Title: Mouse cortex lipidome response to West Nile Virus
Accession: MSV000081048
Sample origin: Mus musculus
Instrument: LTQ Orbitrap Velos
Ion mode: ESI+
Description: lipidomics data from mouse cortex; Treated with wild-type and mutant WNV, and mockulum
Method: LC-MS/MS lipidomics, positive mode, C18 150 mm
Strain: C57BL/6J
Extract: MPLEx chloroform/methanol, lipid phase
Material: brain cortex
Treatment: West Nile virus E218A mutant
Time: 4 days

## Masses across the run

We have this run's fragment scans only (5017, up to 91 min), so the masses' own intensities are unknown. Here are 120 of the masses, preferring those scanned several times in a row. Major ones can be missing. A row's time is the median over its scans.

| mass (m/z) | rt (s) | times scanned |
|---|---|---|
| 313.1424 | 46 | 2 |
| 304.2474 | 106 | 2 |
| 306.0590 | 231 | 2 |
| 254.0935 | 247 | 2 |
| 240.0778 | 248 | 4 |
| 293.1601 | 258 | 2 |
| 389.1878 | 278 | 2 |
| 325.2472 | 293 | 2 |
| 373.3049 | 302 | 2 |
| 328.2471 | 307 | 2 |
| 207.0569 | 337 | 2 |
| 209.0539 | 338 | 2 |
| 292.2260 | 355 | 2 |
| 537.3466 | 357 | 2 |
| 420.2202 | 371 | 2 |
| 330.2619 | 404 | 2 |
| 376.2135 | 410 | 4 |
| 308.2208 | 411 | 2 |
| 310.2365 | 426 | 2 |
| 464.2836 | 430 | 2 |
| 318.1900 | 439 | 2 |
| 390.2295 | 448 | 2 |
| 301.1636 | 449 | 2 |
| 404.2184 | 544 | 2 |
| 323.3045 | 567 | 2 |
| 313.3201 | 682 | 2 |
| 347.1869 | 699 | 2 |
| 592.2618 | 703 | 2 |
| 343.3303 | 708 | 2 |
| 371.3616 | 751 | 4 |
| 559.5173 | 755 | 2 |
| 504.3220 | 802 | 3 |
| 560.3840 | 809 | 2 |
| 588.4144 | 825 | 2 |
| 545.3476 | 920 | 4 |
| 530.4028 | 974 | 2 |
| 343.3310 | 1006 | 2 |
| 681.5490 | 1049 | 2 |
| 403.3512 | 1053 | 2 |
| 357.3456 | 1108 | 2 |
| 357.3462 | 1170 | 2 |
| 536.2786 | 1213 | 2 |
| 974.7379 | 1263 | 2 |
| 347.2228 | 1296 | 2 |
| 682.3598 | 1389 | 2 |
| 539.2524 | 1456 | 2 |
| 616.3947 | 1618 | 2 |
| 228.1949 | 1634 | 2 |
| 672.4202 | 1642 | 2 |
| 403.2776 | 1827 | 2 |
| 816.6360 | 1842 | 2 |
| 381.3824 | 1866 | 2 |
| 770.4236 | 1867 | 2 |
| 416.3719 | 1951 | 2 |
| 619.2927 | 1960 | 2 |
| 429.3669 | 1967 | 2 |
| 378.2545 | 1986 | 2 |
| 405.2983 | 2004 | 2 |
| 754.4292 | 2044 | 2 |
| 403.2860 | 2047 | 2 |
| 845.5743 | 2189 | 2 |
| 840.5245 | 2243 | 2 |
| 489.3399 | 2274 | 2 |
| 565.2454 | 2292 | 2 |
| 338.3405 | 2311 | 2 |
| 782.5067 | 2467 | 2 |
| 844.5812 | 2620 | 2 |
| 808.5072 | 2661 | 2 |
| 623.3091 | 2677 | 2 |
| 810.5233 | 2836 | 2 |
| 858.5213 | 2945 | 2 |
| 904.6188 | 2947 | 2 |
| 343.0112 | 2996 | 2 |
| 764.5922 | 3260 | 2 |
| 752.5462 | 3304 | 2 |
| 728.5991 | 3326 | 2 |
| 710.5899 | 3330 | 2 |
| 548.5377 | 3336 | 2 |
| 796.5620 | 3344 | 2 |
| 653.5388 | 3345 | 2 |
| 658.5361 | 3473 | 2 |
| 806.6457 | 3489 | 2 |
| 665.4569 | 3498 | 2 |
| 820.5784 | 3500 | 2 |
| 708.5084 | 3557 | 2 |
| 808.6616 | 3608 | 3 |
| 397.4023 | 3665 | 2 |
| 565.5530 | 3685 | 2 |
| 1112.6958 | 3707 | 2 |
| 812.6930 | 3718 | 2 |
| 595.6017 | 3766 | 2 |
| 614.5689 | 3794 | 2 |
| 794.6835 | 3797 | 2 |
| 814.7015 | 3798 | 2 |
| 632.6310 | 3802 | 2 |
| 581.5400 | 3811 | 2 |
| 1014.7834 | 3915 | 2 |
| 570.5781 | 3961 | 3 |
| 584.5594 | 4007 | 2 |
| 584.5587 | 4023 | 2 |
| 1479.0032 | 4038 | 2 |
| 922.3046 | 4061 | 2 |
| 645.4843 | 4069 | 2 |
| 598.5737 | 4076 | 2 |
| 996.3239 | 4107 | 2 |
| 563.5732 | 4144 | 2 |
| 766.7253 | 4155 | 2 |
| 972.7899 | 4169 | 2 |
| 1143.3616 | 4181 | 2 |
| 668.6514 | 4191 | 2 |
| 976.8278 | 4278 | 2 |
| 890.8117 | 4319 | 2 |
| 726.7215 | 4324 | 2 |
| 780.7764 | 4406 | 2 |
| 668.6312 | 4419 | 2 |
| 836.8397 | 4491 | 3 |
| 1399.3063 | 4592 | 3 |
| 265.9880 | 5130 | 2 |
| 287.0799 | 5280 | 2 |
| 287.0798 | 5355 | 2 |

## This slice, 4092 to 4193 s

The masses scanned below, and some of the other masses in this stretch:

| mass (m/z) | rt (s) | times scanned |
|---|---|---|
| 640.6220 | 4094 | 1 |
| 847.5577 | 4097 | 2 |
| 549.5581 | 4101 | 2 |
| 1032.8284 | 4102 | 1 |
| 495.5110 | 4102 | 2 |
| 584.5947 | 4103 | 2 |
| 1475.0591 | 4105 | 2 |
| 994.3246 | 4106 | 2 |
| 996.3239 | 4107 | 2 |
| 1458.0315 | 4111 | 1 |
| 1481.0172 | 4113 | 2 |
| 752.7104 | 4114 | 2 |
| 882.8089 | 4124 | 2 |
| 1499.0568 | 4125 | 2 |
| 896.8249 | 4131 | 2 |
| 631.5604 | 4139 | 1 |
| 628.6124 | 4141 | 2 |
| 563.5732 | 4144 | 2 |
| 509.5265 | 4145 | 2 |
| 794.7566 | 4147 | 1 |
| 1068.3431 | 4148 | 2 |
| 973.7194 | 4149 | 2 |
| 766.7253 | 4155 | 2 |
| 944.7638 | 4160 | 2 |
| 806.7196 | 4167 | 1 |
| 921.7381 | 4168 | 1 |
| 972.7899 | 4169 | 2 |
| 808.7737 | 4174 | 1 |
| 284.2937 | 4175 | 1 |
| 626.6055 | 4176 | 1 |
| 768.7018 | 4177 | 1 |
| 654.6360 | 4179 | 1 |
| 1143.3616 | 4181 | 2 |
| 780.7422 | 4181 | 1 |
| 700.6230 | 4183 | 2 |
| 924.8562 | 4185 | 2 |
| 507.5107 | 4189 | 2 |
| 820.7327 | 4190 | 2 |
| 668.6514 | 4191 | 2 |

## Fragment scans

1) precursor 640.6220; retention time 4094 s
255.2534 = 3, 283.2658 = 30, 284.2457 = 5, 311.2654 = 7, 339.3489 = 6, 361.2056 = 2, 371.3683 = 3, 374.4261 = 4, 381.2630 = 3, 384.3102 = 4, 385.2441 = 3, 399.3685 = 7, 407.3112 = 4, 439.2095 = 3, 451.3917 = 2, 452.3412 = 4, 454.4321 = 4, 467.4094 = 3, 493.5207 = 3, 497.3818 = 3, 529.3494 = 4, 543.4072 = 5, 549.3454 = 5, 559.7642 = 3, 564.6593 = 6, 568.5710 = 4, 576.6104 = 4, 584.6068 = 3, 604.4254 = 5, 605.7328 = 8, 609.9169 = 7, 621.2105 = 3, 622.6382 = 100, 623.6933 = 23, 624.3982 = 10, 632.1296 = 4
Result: Best ion formula, uncertain: C40H82NO4+. A better scan would help confirm this.

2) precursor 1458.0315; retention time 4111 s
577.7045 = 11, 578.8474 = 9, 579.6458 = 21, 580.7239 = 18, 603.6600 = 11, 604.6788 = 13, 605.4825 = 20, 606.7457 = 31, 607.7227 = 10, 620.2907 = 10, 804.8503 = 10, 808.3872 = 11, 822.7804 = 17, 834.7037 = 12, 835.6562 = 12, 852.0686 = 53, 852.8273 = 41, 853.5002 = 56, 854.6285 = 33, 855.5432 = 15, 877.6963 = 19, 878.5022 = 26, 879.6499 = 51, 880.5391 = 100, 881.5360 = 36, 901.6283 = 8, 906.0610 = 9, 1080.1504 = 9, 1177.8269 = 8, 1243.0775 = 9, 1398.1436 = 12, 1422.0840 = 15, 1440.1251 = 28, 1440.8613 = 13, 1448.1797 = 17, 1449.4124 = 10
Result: Best ion formula, uncertain: C81H151O17P2+. This ion alone may not settle the call. Much of the strong signal is not assigned to this ion.

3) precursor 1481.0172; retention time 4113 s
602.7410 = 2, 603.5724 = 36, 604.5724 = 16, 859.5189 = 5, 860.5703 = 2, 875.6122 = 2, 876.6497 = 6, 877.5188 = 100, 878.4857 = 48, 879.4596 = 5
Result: Best ion formula, uncertain: C81H150NaO17P2+. What was isolated is the M+1 isotope of that ion.

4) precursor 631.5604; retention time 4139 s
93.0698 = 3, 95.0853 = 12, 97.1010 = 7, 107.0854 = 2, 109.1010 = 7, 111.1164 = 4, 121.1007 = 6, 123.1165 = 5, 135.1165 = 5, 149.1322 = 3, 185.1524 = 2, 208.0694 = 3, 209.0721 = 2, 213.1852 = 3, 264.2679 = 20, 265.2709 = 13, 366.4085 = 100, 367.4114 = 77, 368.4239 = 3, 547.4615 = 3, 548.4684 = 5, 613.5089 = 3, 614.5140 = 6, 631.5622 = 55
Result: Best ion formula, uncertain: C39H76NaO4+. This ion alone may not settle the call.

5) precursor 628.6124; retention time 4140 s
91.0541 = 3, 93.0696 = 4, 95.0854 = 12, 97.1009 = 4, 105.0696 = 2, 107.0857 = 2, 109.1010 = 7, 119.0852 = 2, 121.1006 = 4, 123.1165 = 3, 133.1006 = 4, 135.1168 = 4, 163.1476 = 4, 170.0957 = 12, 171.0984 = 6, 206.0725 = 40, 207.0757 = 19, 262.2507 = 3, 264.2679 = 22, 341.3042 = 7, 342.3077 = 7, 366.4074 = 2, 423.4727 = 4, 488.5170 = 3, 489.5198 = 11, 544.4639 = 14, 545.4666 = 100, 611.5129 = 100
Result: By mass alone: 170.0957 C12H12N+, 109.1010 C8H13+, 95.0854 C7H11+.

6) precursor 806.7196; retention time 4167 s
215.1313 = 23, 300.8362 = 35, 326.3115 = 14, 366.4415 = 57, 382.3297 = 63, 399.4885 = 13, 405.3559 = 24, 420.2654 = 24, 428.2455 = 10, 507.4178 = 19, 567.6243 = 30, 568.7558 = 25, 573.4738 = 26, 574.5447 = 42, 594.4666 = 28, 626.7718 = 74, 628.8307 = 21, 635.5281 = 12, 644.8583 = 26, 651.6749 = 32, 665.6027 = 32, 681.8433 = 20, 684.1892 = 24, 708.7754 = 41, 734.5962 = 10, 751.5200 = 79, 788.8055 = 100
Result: Best ion formula, uncertain: C50H96NO6+.

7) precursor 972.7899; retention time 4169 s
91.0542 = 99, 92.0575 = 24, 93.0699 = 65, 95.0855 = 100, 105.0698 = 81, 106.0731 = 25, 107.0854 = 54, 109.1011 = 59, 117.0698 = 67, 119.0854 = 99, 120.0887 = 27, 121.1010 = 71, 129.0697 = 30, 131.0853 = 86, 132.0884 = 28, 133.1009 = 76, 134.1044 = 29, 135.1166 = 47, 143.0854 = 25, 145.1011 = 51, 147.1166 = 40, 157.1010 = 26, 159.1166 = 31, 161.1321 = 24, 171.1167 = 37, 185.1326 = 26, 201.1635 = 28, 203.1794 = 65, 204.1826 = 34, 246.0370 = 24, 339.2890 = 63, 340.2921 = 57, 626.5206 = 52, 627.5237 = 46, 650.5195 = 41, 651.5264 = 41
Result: By mass alone: 171.1167 C13H15+, 161.1321 C12H17+, 159.1166 C12H15+, 157.1010 C12H13+, 147.1166 C11H15+, 145.1011 C11H13+, 143.0854 C11H11+, 135.1166 C10H15+, 133.1009 C10H13+, 131.0853 C10H11+, 129.0697 C10H9+, 121.1010 C9H13+, 119.0854 C9H11+, 117.0698 C9H9+, 109.1011 C8H13+, 107.0854 C8H11+, 105.0698 C8H9+, 95.0855 C7H11+, 93.0699 C7H9+, 91.0542 C7H7+. Commonly read as 91.0542 (benzyl or tropylium), though other structures fit.

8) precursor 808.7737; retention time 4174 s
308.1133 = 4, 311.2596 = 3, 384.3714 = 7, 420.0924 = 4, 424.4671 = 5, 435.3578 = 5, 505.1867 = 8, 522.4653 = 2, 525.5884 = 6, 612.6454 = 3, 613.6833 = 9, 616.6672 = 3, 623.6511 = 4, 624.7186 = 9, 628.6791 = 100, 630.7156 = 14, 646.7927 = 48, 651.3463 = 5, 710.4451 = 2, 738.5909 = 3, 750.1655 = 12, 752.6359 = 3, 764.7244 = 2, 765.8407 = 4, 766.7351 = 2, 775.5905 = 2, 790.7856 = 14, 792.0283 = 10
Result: Best ion formula, uncertain: C51H102NO5+. A better scan would help confirm this.

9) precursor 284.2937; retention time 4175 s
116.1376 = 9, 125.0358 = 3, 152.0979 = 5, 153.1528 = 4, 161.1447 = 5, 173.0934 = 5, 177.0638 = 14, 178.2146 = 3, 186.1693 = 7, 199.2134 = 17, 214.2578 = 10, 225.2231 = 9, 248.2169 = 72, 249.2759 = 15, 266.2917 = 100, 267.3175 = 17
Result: Best ion formula, uncertain: C18H38NO+.

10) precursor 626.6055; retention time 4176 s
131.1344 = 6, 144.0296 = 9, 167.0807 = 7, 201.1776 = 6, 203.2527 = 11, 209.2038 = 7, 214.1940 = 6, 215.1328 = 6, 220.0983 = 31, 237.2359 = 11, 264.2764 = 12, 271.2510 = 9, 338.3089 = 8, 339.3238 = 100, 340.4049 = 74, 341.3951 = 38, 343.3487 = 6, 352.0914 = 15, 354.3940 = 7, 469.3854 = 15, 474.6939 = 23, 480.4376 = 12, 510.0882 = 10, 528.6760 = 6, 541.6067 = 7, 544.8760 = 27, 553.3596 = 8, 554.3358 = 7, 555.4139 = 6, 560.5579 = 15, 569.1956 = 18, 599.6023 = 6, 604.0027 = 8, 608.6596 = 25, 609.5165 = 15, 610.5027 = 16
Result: Best ion formula, uncertain: C39H80NO4+.

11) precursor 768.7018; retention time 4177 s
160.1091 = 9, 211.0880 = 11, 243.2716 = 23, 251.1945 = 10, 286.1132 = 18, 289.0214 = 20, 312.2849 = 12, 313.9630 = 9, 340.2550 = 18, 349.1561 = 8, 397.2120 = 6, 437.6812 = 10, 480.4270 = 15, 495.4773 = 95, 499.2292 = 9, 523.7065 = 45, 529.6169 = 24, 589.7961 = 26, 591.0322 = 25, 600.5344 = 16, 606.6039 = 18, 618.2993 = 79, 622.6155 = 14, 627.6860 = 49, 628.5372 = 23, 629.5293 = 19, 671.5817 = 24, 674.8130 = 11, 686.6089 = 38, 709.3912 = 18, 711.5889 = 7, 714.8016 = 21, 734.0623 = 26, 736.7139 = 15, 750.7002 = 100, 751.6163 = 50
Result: Best ion formula, uncertain: C47H94NO6+. A better scan would help confirm this.

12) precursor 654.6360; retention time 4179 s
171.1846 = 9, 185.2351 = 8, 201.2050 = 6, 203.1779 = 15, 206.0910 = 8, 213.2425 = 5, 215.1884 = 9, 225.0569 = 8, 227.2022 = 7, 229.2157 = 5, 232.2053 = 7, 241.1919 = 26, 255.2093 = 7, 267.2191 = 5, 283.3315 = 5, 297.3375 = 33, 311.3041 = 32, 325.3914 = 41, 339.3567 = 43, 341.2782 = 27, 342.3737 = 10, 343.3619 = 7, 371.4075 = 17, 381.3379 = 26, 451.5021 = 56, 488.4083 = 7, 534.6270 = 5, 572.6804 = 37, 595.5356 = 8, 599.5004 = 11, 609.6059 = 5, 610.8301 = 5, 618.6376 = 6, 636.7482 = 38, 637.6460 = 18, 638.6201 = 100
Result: Best ion formula, uncertain: C41H84NO4+. Much of the strong signal is not assigned to this ion.

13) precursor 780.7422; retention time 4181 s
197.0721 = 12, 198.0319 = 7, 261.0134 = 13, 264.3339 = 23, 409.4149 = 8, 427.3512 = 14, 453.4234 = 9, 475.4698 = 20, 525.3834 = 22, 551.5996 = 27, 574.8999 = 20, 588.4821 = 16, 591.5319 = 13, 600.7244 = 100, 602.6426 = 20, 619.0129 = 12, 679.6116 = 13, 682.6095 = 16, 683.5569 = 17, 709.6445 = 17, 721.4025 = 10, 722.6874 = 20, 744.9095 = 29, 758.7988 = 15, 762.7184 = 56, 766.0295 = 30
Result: Best ion formula, uncertain: C49H98NO5+.

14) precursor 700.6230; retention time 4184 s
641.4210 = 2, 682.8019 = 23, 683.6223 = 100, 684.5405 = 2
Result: Candidate ion formulas, none certain: C45H82NO4+ 0.13.

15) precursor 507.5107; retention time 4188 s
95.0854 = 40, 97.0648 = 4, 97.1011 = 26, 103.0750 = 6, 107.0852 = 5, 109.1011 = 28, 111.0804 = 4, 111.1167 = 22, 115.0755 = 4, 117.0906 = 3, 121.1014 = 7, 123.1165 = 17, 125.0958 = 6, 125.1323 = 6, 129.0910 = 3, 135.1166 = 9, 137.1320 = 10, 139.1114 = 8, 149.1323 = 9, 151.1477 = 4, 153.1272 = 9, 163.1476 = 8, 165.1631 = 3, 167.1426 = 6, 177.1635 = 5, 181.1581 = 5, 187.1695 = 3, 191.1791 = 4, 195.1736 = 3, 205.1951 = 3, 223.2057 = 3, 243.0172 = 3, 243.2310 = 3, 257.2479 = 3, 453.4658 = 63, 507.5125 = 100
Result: Best ion formula, uncertain: C34H67O2+. Estimated probability 0.52.
Fragment ions: 507.5125: C34H67O2+ precursor; 453.4658: C30H61O2+ (C4H6 lost); 257.2479: C16H33O2+; 243.2310: C15H31O2+; 223.2057: C15H27O+; 205.1951: C15H25+; 195.1736: C13H23O+; 191.1791: C14H23+; 187.1695: C11H23O2+; 181.1581: C12H21O+; 177.1635: C13H21+; 167.1426: C11H19O+; 165.1631: C12H21+; 163.1476: C12H19+; 153.1272: C10H17O+; 151.1477: C11H19+; 149.1323: C11H17+; 139.1114: C9H15O+; 137.1320: C10H17+; 135.1166: C10H15+; 129.0910: C7H13O2+; 125.1323: C9H17+; 125.0958: C8H13O+; 123.1165: C9H15+; 121.1014: C9H13+; 117.0906: C6H13O2+; 115.0755: C6H11O2+; 111.1167: C8H15+; 111.0804: C7H11O+; 109.1011: C8H13+; 107.0852: C8H11+; 103.0750: C5H11O2+; 97.1011: C7H13+; 97.0648: C6H9O+; 95.0854: C7H11+

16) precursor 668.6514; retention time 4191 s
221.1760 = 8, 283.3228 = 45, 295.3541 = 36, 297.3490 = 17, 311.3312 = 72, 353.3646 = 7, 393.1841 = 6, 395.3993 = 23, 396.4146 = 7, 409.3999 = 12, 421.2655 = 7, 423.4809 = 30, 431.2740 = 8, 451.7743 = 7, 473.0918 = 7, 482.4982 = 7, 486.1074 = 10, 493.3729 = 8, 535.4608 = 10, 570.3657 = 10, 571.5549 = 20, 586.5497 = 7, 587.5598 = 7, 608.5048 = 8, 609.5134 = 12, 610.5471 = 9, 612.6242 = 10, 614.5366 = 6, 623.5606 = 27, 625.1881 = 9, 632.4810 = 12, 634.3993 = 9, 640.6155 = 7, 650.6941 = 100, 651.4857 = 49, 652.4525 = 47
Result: Ion formula C42H86NO4+; adduct and structure open. A better scan would help confirm this.

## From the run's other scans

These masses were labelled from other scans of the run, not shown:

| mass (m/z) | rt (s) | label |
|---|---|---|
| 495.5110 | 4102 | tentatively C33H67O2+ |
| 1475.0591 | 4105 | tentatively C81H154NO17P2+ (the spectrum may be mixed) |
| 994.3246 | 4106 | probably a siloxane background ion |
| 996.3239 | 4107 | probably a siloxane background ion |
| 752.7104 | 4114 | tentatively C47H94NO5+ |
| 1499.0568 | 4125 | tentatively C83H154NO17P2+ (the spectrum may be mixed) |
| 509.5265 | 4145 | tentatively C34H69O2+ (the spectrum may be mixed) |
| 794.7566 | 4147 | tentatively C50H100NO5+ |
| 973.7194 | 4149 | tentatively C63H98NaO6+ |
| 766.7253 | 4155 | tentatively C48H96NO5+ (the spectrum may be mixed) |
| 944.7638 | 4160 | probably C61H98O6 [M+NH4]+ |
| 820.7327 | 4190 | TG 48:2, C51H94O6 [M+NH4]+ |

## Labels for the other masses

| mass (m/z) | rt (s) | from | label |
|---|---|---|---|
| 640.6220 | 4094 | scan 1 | tentatively C40H82NO4+ |
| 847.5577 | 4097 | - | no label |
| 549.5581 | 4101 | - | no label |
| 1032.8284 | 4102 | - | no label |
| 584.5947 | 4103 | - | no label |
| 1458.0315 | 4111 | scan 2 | tentatively C81H151O17P2+ (the spectrum may be mixed) |
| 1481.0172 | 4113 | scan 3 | perhaps an isotope peak of C81H150NaO17P2+ |
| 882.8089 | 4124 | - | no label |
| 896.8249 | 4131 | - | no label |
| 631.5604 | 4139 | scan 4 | tentatively C39H76NaO4+ |
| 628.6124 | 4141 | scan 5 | no label |
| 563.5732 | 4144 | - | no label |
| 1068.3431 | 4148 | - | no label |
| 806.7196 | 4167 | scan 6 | tentatively C50H96NO6+ |
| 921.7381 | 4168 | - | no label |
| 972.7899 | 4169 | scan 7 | no label |
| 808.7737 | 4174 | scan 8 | tentatively C51H102NO5+ |
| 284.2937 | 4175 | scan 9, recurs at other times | tentatively C18H38NO+ (perhaps background, or a peak's tail) |
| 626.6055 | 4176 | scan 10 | tentatively C39H80NO4+ |
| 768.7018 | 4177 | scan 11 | tentatively C47H94NO6+ |
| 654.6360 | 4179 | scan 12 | tentatively C41H84NO4+ (the spectrum may be mixed) |
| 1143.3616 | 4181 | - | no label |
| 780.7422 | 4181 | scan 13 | tentatively C49H98NO5+ |
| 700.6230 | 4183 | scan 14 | no label |
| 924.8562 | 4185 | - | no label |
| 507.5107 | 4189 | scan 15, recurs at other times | tentatively C34H67O2+ (perhaps background, or a peak's tail) |
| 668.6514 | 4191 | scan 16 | probably C42H86NO4+ |